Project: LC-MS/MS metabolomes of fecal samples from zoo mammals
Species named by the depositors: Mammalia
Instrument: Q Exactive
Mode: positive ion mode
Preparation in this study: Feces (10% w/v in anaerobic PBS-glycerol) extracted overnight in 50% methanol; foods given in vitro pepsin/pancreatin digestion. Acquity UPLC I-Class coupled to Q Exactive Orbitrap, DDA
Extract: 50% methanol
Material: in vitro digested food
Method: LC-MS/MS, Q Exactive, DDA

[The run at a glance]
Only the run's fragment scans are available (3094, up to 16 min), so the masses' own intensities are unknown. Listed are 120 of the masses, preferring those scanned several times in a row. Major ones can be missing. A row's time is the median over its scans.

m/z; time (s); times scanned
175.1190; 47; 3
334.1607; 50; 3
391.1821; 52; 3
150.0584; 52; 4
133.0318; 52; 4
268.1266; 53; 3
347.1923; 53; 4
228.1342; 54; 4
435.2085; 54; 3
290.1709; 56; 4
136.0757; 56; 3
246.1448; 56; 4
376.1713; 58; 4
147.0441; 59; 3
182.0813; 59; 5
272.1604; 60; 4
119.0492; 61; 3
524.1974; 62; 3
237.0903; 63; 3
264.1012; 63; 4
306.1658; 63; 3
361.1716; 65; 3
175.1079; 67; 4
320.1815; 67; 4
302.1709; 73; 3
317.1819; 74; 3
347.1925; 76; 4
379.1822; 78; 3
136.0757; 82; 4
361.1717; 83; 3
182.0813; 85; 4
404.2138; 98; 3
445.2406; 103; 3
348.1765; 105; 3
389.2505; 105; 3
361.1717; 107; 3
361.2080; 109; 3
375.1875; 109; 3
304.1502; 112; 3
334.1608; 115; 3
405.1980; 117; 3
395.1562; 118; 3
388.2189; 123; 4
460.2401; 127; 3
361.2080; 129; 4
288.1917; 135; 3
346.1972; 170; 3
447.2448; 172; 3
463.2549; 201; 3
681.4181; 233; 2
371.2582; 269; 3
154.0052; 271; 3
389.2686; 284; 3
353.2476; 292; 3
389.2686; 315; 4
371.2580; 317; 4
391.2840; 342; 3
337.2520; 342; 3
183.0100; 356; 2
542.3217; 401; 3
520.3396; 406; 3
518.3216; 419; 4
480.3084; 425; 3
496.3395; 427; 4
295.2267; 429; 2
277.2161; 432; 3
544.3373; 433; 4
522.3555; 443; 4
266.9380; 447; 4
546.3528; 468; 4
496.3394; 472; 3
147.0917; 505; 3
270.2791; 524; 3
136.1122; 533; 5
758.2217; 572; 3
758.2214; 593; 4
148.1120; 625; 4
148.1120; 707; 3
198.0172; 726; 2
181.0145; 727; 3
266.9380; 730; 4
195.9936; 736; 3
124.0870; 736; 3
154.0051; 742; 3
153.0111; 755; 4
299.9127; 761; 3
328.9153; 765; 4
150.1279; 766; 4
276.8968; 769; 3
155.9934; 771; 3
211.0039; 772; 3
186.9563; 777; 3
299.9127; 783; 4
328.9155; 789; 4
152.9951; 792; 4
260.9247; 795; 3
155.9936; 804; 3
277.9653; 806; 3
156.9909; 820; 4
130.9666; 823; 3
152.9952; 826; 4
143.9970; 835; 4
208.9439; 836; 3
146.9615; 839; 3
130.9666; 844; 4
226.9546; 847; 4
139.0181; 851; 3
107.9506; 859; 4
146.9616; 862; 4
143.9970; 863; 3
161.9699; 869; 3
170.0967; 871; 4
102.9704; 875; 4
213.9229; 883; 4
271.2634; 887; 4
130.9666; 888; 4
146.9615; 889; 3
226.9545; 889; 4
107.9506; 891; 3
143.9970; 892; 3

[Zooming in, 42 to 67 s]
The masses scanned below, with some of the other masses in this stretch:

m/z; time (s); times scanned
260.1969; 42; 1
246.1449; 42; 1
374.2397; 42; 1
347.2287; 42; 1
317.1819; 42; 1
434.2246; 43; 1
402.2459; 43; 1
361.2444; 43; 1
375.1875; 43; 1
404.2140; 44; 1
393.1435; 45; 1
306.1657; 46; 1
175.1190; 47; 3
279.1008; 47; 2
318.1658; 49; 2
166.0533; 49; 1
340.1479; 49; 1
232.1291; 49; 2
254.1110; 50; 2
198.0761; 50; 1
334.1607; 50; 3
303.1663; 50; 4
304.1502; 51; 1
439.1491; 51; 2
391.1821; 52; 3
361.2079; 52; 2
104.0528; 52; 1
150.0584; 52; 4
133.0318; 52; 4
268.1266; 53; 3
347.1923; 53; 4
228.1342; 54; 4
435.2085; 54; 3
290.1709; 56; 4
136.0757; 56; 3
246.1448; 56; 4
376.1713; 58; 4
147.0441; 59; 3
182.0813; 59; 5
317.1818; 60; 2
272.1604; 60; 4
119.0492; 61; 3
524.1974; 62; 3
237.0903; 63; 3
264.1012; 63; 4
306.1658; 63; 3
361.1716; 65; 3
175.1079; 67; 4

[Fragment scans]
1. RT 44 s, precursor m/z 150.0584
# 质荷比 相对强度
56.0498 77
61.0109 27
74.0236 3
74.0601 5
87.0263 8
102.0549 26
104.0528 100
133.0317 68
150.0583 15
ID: Methionine, C5H11NO2S, [M+H]+, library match (level 2). SMILES CSCCC(N)C(=O)O Isomers are not excluded.
Peak formulas, by exact mass: 56.0498: C3H6N+ (C2H6O2S lost) | 61.0109: C2H5S+ (C3H7NO2 lost) | 74.0236: C2H4NO2+ (C3H8S lost) | 74.0601: C3H8NO+ (C2H4OS lost) | 87.0263: C4H7S+ (CH5NO2 lost) | 102.0549: C4H8NO2+ (CH4S lost) | 104.0528: C4H10NS+ (CH2O2 lost) | 133.0317: C5H9O2S+ (NH3 lost) | 150.0583: C5H12NO2S+ (precursor)

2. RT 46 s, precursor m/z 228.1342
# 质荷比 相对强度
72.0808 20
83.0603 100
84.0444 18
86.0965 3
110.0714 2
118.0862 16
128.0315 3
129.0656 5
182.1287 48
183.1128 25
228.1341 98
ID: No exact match. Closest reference: Pyroglutamylvaline, CC(C)C(NC(=O)C1CCC(=O)N1)C(=O)O ([M+H]+ 229.1183), shifted by -0.9840 (+HN -O). Ion C10H18N3O3+, neutral C10H17N3O3. The link is tentative.
Peak formulas, by exact mass: 72.0808: C4H10N+ | 83.0603: C4H7N2+ | 84.0444: C4H6NO+ | 86.0965: C5H12N+ | 118.0862: C5H12NO2+ | 129.0656: C5H9N2O2+ (C5H9NO lost) | 182.1287: C9H16N3O+ (CH2O2 lost) | 183.1128: C9H15N2O2+ (CH3NO lost) | 228.1341: C10H18N3O3+ (precursor)

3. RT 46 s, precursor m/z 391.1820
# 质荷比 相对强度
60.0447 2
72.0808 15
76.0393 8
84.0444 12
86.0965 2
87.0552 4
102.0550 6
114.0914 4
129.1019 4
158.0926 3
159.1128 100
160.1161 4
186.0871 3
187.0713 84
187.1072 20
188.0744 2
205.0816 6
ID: C15H27N4O8+; most likely C15H26N4O8 as [M+H]+. No structure assigned. Estimated probability 0.99.
Candidates for C15H26N4O8 [M+H]+, with the chance of each: CC(C)C(NC(=O)C(N)CO)C(=O)NC(CCC(=O)O)C(=O)NCC(=O)O (in silico) 0.18 | AS-I toxin, CC(C)C(NC(=O)C(N)CO)C(=O)NCC(=O)NC(CCC(=O)O)C(=O)O 0.03 | none of these 0.79
Peak formulas, by exact mass: 72.0808: C4H10N+ | 76.0393: C2H6NO2+ | 84.0444: C4H6NO+ | 87.0552: C3H7N2O+ | 102.0550: C4H8NO2+ | 159.1128: C7H15N2O2+ | 187.0713: C7H11N2O4+ | 187.1072: C8H15N2O3+ | 205.0816: C7H13N2O5+

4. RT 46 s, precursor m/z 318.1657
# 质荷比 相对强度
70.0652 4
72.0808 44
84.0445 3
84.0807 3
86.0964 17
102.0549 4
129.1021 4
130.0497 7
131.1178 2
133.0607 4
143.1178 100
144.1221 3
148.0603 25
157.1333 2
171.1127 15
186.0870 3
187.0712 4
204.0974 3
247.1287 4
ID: Level 3: related to the [M+H]+ ion of Leu-Glu, CC(C)CC(N)C(=O)NC(CCC(=O)O)C(=O)O, with +C2H3NO (+57.0215 Da). Formula C13H23N3O6, [M+H]+. Treat the relationship as a lead only.
Peak formulas, by exact mass: 70.0652: C4H8N+ | 72.0808: C4H10N+ | 84.0445: C4H6NO+ | 84.0807: C5H10N+ | 86.0964: C5H12N+ | 102.0549: C4H8NO2+ | 129.1021: C6H13N2O+ | 130.0497: C5H8NO3+ | 143.1178: C7H15N2O+ | 148.0603: C5H10NO4+ | 171.1127: C8H15N2O2+ | 187.0712: C7H11N2O4+ | 204.0974: C7H14N3O4+

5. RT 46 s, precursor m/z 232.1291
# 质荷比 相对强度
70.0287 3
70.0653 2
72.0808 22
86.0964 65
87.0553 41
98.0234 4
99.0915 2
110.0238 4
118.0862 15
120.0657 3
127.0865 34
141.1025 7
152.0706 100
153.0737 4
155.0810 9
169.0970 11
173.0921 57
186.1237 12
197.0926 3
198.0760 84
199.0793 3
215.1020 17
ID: C9H18N3O4+; most likely C9H17N3O4 as [M+H]+. No structure assigned. Estimated probability 1.00.
Candidates for C9H17N3O4 [M+H]+, with the chance of each: Asn-Val, CC(C)C(NC(=O)C(N)CC(N)=O)C(=O)O 0.32 | none of these 0.68
Peak formulas, by exact mass: 72.0808: C4H10N+ | 86.0964: C5H12N+ | 87.0553: C3H7N2O+ | 98.0234: C4H4NO2+ | 110.0238: C5H4NO2+ | 118.0862: C5H12NO2+ | 127.0865: C6H11N2O+ | 141.1025: C7H13N2O+ (C2H5NO3 lost) | 152.0706: C8H10NO2+ | 155.0810: C7H11N2O2+ (C2H7NO2 lost) | 169.0970: C8H13N2O2+ (CH5NO2 lost) | 173.0921: C7H13N2O3+ (C2H5NO lost) | 186.1237: C8H16N3O2+ (CH2O2 lost) | 215.1020: C9H15N2O4+ (NH3 lost)

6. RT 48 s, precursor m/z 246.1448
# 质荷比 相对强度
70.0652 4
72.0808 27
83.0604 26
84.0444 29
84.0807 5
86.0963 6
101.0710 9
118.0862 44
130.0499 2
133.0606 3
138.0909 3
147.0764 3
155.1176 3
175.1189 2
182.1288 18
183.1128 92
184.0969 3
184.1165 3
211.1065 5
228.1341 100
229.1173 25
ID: C10H20N3O4+; most likely C10H19N3O4 as [M+H]+. No structure assigned. Estimated probability 0.99.
Candidates for C10H19N3O4 [M+H]+, with the chance of each: Glutaminyl-Valine, CC(C)C(NC(=O)C(N)CCC(N)=O)C(=O)O 0.44 | none of these 0.56
Peak formulas, by exact mass: 72.0808: C4H10N+ | 83.0604: C4H7N2+ | 84.0444: C4H6NO+ | 84.0807: C5H10N+ | 86.0963: C5H12N+ | 101.0710: C4H9N2O+ | 118.0862: C5H12NO2+ | 182.1288: C9H16N3O+ (CH2O2 + H2O lost) | 183.1128: C9H15N2O2+ (CH5NO2 lost) | 228.1341: C10H18N3O3+ (H2O lost) | 229.1173: C10H17N2O4+ (NH3 lost)

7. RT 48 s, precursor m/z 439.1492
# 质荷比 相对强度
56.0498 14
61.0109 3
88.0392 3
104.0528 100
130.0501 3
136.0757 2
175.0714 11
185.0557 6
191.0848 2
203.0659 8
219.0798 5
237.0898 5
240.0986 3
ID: C15H27N4O9S+; most likely C15H26N4O9S as [M+H]+. No structure assigned. Estimated probability 0.99.
Candidates for C15H26N4O9S [M+H]+, with the chance of each: CSCCC(NC(=O)C(CO)NC(=O)C(N)CC(=O)O)C(=O)NC(CO)C(=O)O (in silico) 0.04 | CSCCC(N)C(=O)NC(CO)C(=O)NC(CC(=O)O)C(=O)NC(CO)C(=O)O (in silico) 0.04 | CSCCC(NC(=O)C(CC(=O)O)NC(=O)C(N)CO)C(=O)NC(CO)C(=O)O (in silico) 0.03 | none of these 0.89
Peak formulas, by exact mass: 56.0498: C3H6N+ | 104.0528: C4H10NS+ | 175.0714: C6H11N2O4+ | 185.0557: C7H9N2O4+ | 203.0659: C7H11N2O5+ | 219.0798: C8H15N2O3S+ | 237.0898: C8H17N2O4S+

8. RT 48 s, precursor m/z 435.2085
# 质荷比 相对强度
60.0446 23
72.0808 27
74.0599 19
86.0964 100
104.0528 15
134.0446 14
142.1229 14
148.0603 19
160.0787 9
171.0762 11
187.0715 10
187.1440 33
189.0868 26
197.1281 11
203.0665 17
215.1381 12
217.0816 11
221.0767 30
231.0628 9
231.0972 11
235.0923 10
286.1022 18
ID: C17H31N4O9+; most likely C17H30N4O9 as [M+H]+. No structure assigned. Estimated probability 0.99.
Candidates for C17H30N4O9 [M+H]+, with the chance of each: CC(C)CC(N)C(=O)NC(C(=O)NC(CO)C(=O)NC(CC(=O)O)C(=O)O)C(C)O (in silico) 0.07 | CCC(C)C(N)C(=O)NC(C(=O)NC(CO)C(=O)NC(CC(=O)O)C(=O)O)C(C)O (in silico) 0.04 | none of these 0.89
Peak formulas, by exact mass: 60.0446: C2H6NO+ | 72.0808: C4H10N+ | 74.0599: C3H8NO+ | 86.0964: C5H12N+ | 134.0446: C4H8NO4+ | 142.1229: C8H16NO+ | 148.0603: C5H10NO4+ | 171.0762: C7H11N2O3+ | 187.0715: C7H11N2O4+ | 187.1440: C9H19N2O2+ | 189.0868: C7H13N2O4+ | 197.1281: C10H17N2O2+ | 203.0665: C7H11N2O5+ | 215.1381: C10H19N2O3+ | 217.0816: C8H13N2O5+ | 221.0767: C7H13N2O6+ | 231.0972: C9H15N2O5+ | 235.0923: C8H15N2O6+

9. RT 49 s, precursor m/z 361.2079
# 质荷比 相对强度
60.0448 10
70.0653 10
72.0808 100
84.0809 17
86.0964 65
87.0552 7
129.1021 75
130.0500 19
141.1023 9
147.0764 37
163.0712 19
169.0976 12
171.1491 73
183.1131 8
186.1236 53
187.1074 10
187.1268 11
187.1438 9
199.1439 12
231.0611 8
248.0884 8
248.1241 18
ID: C15H29N4O6+; most likely C15H28N4O6 as [M+H]+. No structure assigned. Estimated probability 0.97.
Peak formulas, by exact mass: 60.0448: C2H6NO+ | 70.0653: C4H8N+ | 72.0808: C4H10N+ | 84.0809: C5H10N+ | 86.0964: C5H12N+ | 87.0552: C3H7N2O+ | 129.1021: C6H13N2O+ | 130.0500: C5H8NO3+ | 141.1023: C7H13N2O+ | 147.0764: C5H11N2O3+ | 163.0712: C5H11N2O4+ | 169.0976: C8H13N2O2+ | 171.1491: C9H19N2O+ | 183.1131: C9H15N2O2+ | 186.1236: C8H16N3O2+ | 187.1074: C8H15N2O3+ | 187.1438: C9H19N2O2+ | 199.1439: C10H19N2O2+ | 231.0611: C8H11N2O6+ | 248.0884: C8H14N3O6+ | 248.1241: C9H18N3O5+

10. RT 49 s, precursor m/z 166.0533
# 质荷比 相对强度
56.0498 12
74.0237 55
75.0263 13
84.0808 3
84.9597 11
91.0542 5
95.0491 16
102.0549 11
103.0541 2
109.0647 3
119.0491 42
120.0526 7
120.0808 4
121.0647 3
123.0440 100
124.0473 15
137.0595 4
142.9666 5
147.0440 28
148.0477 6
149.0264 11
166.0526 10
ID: [M+H]+ of C5H11NO3S, probably Methionine sulfoxide, C[S+]([O-])CCC(N)C(=O)O. Much of the strong signal is not assigned to this ion.

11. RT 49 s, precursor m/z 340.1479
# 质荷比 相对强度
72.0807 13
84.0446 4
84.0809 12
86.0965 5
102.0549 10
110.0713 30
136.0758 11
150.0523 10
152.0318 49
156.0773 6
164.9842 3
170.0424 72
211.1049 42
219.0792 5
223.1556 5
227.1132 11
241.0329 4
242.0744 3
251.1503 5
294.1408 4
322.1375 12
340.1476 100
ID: Elutes with scan 4, and the two masses fit one molecule, C13H23N3O6, as [M+H]+ there and [M+Na]+ here. The ion is then C13H23N3NaO6+.
Peak formulas, by exact mass: 72.0807: C4H10N+ | 84.0446: C4H6NO+ | 84.0809: C5H10N+ | 86.0965: C5H12N+ | 102.0549: C4H8NO2+ | 110.0713: C5H8N3+ | 136.0758: C8H10NO+ | 150.0523: C6H9NNaO2+ | 152.0318: C5H7NNaO3+ | 156.0773: C6H10N3O2+ | 170.0424: C5H9NNaO4+ | 211.1049: C8H16N2NaO3+ | 242.0744: C7H13N3NaO5+ (C6H10O lost) | 322.1375: C13H21N3NaO5+ (H2O lost) | 340.1476: C13H23N3NaO6+ (precursor)

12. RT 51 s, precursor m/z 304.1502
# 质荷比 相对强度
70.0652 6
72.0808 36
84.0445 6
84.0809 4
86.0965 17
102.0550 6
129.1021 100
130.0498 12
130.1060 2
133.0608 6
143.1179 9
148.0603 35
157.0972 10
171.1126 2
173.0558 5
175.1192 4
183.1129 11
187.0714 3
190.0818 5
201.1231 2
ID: [M+H]+ of C12H21N3O6; a weak lead is Val-Gly-Glu, CC(C)C(N)C(=O)NCC(=O)NC(CCC(=O)O)C(=O)O or something close to it. Estimated probability 0.52.
Candidates for C12H21N3O6 [M+H]+, with the chance of each: Val-Gly-Glu, CC(C)C(N)C(=O)NCC(=O)NC(CCC(=O)O)C(=O)O 0.25 | Gly-Val-Glu, CC(C)C(NC(=O)CN)C(=O)NC(CCC(=O)O)C(=O)O 0.03 | none of these 0.72
Peak formulas, by exact mass: 70.0652: C4H8N+ | 72.0808: C4H10N+ | 84.0445: C4H6NO+ | 84.0809: C5H10N+ | 86.0965: C5H12N+ | 102.0550: C4H8NO2+ | 129.1021: C6H13N2O+ | 130.0498: C5H8NO3+ | 133.0608: C4H9N2O3+ | 143.1179: C7H15N2O+ | 148.0603: C5H10NO4+ | 157.0972: C7H13N2O2+ | 173.0558: C6H9N2O4+ | 183.1129: C9H15N2O2+ | 190.0818: C6H12N3O4+

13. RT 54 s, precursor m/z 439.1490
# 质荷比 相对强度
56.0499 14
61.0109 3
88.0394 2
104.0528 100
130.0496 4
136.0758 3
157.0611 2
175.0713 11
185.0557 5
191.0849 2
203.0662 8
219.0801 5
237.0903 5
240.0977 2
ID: C15H27N4O9S+; most likely C15H26N4O9S as [M+H]+. No structure assigned. Estimated probability 0.99.
Candidates for C15H26N4O9S [M+H]+, with the chance of each: CSCCC(NC(=O)C(CO)NC(=O)C(N)CC(=O)O)C(=O)NC(CO)C(=O)O (in silico) 0.04 | CSCCC(N)C(=O)NC(CO)C(=O)NC(CC(=O)O)C(=O)NC(CO)C(=O)O (in silico) 0.04 | CSCCC(NC(=O)C(CC(=O)O)NC(=O)C(N)CO)C(=O)NC(CO)C(=O)O (in silico) 0.03 | none of these 0.89
Peak formulas, by exact mass: 56.0499: C3H6N+ | 104.0528: C4H10NS+ | 175.0713: C6H11N2O4+ | 185.0557: C7H9N2O4+ | 203.0662: C7H11N2O5+ | 219.0801: C8H15N2O3S+ | 237.0903: C8H17N2O4S+

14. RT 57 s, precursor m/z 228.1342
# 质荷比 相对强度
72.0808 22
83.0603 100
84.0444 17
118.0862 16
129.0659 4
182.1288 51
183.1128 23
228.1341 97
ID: Comes out with scan 6, and together they fit one molecule, C10H19N3O4, as [M+H]+ there and [M+H-H2O]+ here. So this ion is probably C10H18N3O3+.
Peak formulas, by exact mass: 72.0808: C4H10N+ | 83.0603: C4H7N2+ | 84.0444: C4H6NO+ | 118.0862: C5H12NO2+ | 129.0659: C5H9N2O2+ (C5H9NO lost) | 182.1288: C9H16N3O+ (CH2O2 lost) | 183.1128: C9H15N2O2+ (CH3NO lost) | 228.1341: C10H18N3O3+ (precursor)

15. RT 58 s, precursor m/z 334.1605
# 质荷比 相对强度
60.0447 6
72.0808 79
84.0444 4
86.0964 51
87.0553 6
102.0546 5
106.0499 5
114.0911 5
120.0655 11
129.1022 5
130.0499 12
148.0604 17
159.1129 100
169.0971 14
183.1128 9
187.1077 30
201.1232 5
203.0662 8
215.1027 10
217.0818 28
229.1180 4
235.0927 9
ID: [M+H]+ of C13H23N3O7; a weak lead is Ser-Val-Glu, CC(C)C(NC(=O)C(N)CO)C(=O)NC(CCC(=O)O)C(=O)O or something close to it. Estimated probability 0.53.
Peak formulas, by exact mass: 60.0447: C2H6NO+ | 72.0808: C4H10N+ | 86.0964: C5H12N+ | 87.0553: C3H7N2O+ | 102.0546: C4H8NO2+ | 106.0499: C3H8NO3+ | 114.0911: C6H12NO+ | 120.0655: C4H10NO3+ | 129.1022: C6H13N2O+ | 130.0499: C5H8NO3+ | 148.0604: C5H10NO4+ | 159.1129: C7H15N2O2+ | 169.0971: C8H13N2O2+ | 183.1128: C9H15N2O2+ | 187.1077: C8H15N2O3+ | 201.1232: C9H17N2O3+ | 203.0662: C7H11N2O5+ | 215.1027: C9H15N2O4+ | 217.0818: C8H13N2O5+ | 235.0927: C8H15N2O6+ (C5H9NO lost)

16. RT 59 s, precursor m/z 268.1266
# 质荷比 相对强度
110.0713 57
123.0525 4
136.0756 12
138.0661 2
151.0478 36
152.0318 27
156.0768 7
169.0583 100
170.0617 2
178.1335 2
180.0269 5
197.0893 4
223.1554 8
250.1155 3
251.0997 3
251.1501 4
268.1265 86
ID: Comes out with scan 6, and the two masses fit one molecule, C10H19N3O4, as [M+H]+ there and [M+Na]+ here. So this ion is probably C10H19N3NaO4+.
Candidates for C10H19N3O4 [M+Na]+, with the chance of each: H-Val-Gln-OH, CC(C)C(N)C(=O)NC(CCC(N)=O)C(=O)O 0.22 | Glutaminyl-Valine, CC(C)C(NC(=O)C(N)CCC(N)=O)C(=O)O 0.06 | none of these 0.72
Peak formulas, by exact mass: 110.0713: C5H8N3+ | 136.0756: C8H10NO+ | 151.0478: C5H8N2NaO2+ | 152.0318: C5H7NNaO3+ | 156.0768: C6H10N3O2+ | 169.0583: C5H10N2NaO3+ (C5H9NO lost) | 180.0269: C6H7NNaO4+ (C4H12N2 lost) | 268.1265: C10H19N3NaO4+ (precursor)

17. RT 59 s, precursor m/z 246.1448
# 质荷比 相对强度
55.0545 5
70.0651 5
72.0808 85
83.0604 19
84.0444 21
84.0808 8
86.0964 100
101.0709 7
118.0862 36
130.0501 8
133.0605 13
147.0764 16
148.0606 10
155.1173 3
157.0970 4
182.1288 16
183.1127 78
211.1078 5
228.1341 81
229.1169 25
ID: C10H20N3O4+; most likely C10H19N3O4 as [M+H]+. No structure assigned. Estimated probability 0.95.
Peak formulas, by exact mass: 55.0545: C4H7+ | 70.0651: C4H8N+ | 72.0808: C4H10N+ | 83.0604: C4H7N2+ | 84.0444: C4H6NO+ | 84.0808: C5H10N+ | 86.0964: C5H12N+ | 101.0709: C4H9N2O+ | 118.0862: C5H12NO2+ | 130.0501: C5H8NO3+ | 133.0605: C4H9N2O3+ | 147.0764: C5H11N2O3+ (C5H9NO lost) | 148.0606: C5H10NO4+ (C5H10N2 lost) | 182.1288: C9H16N3O+ (CH2O2 + H2O lost) | 183.1127: C9H15N2O2+ (CH5NO2 lost) | 211.1078: C10H15N2O3+ (H2O + NH3 lost) | 228.1341: C10H18N3O3+ (H2O lost)

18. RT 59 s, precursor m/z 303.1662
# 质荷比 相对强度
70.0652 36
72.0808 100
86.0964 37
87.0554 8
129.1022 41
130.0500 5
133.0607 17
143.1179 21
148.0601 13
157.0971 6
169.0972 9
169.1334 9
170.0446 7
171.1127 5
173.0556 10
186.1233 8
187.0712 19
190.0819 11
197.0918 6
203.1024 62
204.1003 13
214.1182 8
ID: C12H23N4O5+; most likely C12H22N4O5 as [M+H]+. No structure assigned. Estimated probability 0.95.
Peak formulas, by exact mass: 70.0652: C4H8N+ | 72.0808: C4H10N+ | 86.0964: C5H12N+ | 87.0554: C3H7N2O+ | 129.1022: C6H13N2O+ | 130.0500: C5H8NO3+ | 133.0607: C4H9N2O3+ | 143.1179: C7H15N2O+ | 148.0601: C5H10NO4+ | 157.0971: C7H13N2O2+ | 169.0972: C8H13N2O2+ | 169.1334: C9H17N2O+ | 170.0446: C7H8NO4+ | 171.1127: C8H15N2O2+ | 173.0556: C6H9N2O4+ | 186.1233: C8H16N3O2+ | 187.0712: C7H11N2O4+ | 190.0819: C6H12N3O4+ | 197.0918: C9H13N2O3+ | 203.1024: C8H15N2O4+ | 204.1003: C10H12N4O+• | 214.1182: C9H16N3O3+ (C3H7NO2 lost)

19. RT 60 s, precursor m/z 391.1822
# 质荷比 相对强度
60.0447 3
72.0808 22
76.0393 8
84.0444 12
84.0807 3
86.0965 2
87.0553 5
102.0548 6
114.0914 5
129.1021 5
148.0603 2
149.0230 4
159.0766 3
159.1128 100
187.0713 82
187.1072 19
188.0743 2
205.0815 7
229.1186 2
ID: C15H27N4O8+; most likely C15H26N4O8 as [M+H]+. No structure assigned. Estimated probability 0.99. Likely class: Polypeptides.
Candidates for C15H26N4O8 [M+H]+, with the chance of each: CC(C)C(NC(=O)C(N)CO)C(=O)NC(CCC(=O)O)C(=O)NCC(=O)O (in silico) 0.18 | AS-I toxin, CC(C)C(NC(=O)C(N)CO)C(=O)NCC(=O)NC(CCC(=O)O)C(=O)O 0.03 | none of these 0.79
Peak formulas, by exact mass: 72.0808: C4H10N+ | 76.0393: C2H6NO2+ | 84.0444: C4H6NO+ | 87.0553: C3H7N2O+ | 102.0548: C4H8NO2+ | 114.0914: C6H12NO+ | 129.1021: C6H13N2O+ | 149.0230: C8H5O3+ | 159.1128: C7H15N2O2+ | 187.0713: C7H11N2O4+ | 187.1072: C8H15N2O3+ | 205.0815: C7H13N2O5+

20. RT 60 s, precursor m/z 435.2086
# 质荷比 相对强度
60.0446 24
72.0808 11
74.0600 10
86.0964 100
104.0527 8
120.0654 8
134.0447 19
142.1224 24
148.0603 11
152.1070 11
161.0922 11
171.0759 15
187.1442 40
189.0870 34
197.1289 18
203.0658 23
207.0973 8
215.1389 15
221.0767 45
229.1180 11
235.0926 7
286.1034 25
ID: C17H31N4O9+; most likely C17H30N4O9 as [M+H]+. No structure assigned. Estimated probability 0.99. Likely class: Polypeptides.
Candidates for C17H30N4O9 [M+H]+, with the chance of each: CC(C)CC(N)C(=O)NC(C(=O)NC(CO)C(=O)NC(CC(=O)O)C(=O)O)C(C)O (in silico) 0.07 | CCC(C)C(N)C(=O)NC(C(=O)NC(CO)C(=O)NC(CC(=O)O)C(=O)O)C(C)O (in silico) 0.04 | none of these 0.89
Peak formulas, by exact mass: 60.0446: C2H6NO+ | 72.0808: C4H10N+ | 74.0600: C3H8NO+ | 86.0964: C5H12N+ | 120.0654: C4H10NO3+ | 134.0447: C4H8NO4+ | 142.1224: C8H16NO+ | 148.0603: C5H10NO4+ | 152.1070: C9H14NO+ | 161.0922: C6H13N2O3+ | 171.0759: C7H11N2O3+ | 187.1442: C9H19N2O2+ | 189.0870: C7H13N2O4+ | 197.1289: C10H17N2O2+ | 203.0658: C7H11N2O5+ | 207.0973: C7H15N2O5+ | 215.1389: C10H19N2O3+ | 221.0767: C7H13N2O6+ | 229.1180: C10H17N2O4+ | 235.0926: C8H15N2O6+ | 286.1034: C11H16N3O6+

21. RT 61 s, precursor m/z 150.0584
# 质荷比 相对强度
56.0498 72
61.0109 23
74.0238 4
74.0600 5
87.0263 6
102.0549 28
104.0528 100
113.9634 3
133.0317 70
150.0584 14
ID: [M+H]+, C5H11NO2S, C(CSC)C(N)C(=O)O, Methionine [level 2].
Peak formulas, by exact mass: 56.0498: C3H6N+ (C2H6O2S lost) | 61.0109: C2H5S+ (C3H7NO2 lost) | 74.0238: C2H4NO2+ (C3H8S lost) | 74.0600: C3H8NO+ (C2H4OS lost) | 87.0263: C4H7S+ (CH5NO2 lost) | 102.0549: C4H8NO2+ (CH4S lost) | 104.0528: C4H10NS+ (CH2O2 lost) | 133.0317: C5H9O2S+ (NH3 lost) | 150.0584: C5H12NO2S+ (precursor)

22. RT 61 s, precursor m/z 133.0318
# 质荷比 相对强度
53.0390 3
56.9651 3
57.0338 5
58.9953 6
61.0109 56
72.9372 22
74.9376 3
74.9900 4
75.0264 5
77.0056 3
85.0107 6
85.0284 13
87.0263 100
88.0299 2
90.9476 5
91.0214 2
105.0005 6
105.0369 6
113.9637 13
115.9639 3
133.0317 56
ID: This mass peaks at the same time as that of scan 1, and the two masses fit one molecule, C5H11NO2S, as [M+H]+ there and [M+H-NH3]+ here. So this ion is probably C5H9O2S+.
Peak formulas, by exact mass: 57.0338: C3H5O+ (C2H4OS lost) | 58.9953: C2H3S+ (C3H6O2 lost) | 61.0109: C2H5S+ (C3H4O2 lost) | 75.0264: C3H7S+ (C2H2O2 lost) | 85.0107: C4H5S+ (CH4O2 lost) | 85.0284: C4H5O2+ (CH4S lost) | 87.0263: C4H7S+ (CH2O2 lost) | 105.0005: C3H5O2S+ (C2H4 lost) | 105.0369: C4H9OS+ (CO lost) | 133.0317: C5H9O2S+ (precursor)

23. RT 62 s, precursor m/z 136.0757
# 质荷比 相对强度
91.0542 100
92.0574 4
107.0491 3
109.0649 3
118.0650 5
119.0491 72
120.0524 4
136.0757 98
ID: Composition C8H10NO+; not identified further. Possibly formed in the source. Estimated probability 1.00.
Peak formulas, by exact mass: 91.0542: C7H7+ (CH3NO lost) | 118.0650: C8H8N+ (H2O lost) | 119.0491: C8H7O+ (NH3 lost) | 136.0757: C8H10NO+ (precursor)

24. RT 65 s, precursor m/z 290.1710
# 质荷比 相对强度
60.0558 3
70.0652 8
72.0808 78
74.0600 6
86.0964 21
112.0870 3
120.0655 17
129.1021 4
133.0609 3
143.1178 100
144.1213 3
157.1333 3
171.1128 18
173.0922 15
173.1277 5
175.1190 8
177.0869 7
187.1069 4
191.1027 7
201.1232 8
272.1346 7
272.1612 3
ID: C12H24N3O5+; most likely C12H23N3O5 as [M+H]+. No structure assigned. Estimated probability 0.97.
Candidates for C12H23N3O5 [M+H]+, with the chance of each: Val-Ala-Thr, CC(NC(=O)C(N)C(C)C)C(=O)NC(C(=O)O)C(C)O 0.11 | none of these 0.89
Peak formulas, by exact mass: 70.0652: C4H8N+ | 72.0808: C4H10N+ | 74.0600: C3H8NO+ | 86.0964: C5H12N+ | 120.0655: C4H10NO3+ | 143.1178: C7H15N2O+ | 171.1128: C8H15N2O2+ | 173.0922: C7H13N2O3+ | 173.1277: C8H17N2O2+ | 177.0869: C6H13N2O4+ | 187.1069: C8H15N2O3+ | 191.1027: C7H15N2O4+ (C5H9NO lost) | 201.1232: C9H17N2O3+ (C3H7NO2 lost)

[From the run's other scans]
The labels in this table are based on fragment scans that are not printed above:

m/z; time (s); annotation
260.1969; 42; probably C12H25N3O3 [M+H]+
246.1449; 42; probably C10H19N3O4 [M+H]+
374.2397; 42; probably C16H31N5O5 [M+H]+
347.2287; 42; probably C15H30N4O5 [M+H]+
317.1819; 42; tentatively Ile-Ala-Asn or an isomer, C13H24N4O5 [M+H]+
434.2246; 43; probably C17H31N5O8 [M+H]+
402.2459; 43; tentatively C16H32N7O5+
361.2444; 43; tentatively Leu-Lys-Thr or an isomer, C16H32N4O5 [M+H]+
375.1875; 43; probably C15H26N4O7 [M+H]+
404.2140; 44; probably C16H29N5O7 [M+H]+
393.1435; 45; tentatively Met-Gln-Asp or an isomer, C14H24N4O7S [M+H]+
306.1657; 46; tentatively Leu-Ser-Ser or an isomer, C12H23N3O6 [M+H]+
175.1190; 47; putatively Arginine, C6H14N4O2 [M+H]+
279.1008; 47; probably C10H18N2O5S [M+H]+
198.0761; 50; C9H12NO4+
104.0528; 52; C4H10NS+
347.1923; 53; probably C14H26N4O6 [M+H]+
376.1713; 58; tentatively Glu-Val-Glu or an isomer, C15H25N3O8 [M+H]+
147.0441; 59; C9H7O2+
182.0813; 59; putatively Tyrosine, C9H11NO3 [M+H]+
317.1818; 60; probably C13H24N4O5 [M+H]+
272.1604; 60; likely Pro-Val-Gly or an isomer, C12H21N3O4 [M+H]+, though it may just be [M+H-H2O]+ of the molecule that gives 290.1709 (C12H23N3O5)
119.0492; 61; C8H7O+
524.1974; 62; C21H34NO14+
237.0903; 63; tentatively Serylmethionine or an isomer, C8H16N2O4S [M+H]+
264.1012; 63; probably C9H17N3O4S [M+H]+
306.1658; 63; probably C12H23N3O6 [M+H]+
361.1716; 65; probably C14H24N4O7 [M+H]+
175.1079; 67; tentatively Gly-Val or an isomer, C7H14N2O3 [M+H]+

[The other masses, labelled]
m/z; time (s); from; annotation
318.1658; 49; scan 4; probably C13H23N3O6 [M+H]+
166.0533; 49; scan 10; likely Methionine sulfoxide, C5H11NO3S [M+H]+ (the spectrum may be mixed)
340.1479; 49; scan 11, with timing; probably [M+Na]+ of the molecule that gives 318.1658 (C13H23N3O6)
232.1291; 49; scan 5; probably C9H17N3O4 [M+H]+
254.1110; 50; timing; probably [M+Na]+ of the molecule that gives 232.1291 (C9H17N3O4)
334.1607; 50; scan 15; tentatively Ser-Val-Glu or an isomer, C13H23N3O7 [M+H]+
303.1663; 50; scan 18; probably C12H22N4O5 [M+H]+
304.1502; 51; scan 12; tentatively Val-Gly-Glu or an isomer, C12H21N3O6 [M+H]+
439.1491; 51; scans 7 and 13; probably C15H26N4O9S [M+H]+
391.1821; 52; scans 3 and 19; probably C15H26N4O8 [M+H]+
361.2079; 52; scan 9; probably C15H28N4O6 [M+H]+
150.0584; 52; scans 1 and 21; putatively Methionine, C5H11NO2S [M+H]+
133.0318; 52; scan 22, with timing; probably [M+H-NH3]+ of the molecule that gives 150.0584 (putatively Methionine)
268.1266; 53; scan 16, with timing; probably [M+Na]+ of the molecule that gives 246.1448 (C10H19N3O4)
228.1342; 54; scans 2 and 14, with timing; probably [M+H-H2O]+ of the molecule that gives 246.1448 (C10H19N3O4)
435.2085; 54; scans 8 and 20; probably C17H30N4O9 [M+H]+
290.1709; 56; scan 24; probably C12H23N3O5 [M+H]+
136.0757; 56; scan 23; C8H10NO+
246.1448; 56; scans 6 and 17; probably C10H19N3O4 [M+H]+

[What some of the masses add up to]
- At 49 s, 2 masses probably come from one molecule, C13H23N3O6: 318.1658 [M+H]+ and 340.1479 [M+Na]+.
- At 49 s, 2 masses probably come from one molecule, C9H17N3O4: 232.1291 [M+H]+ and 254.1110 [M+Na]+.
- At 52 s, 2 masses probably come from one molecule, putatively Methionine (C5H11NO2S): 150.0584 [M+H]+ and 133.0318 [M+H-NH3]+.
- At 56 s, 3 masses probably come from one molecule, C10H19N3O4: 246.1448 [M+H]+, 268.1266 [M+Na]+ and 228.1342 [M+H-H2O]+.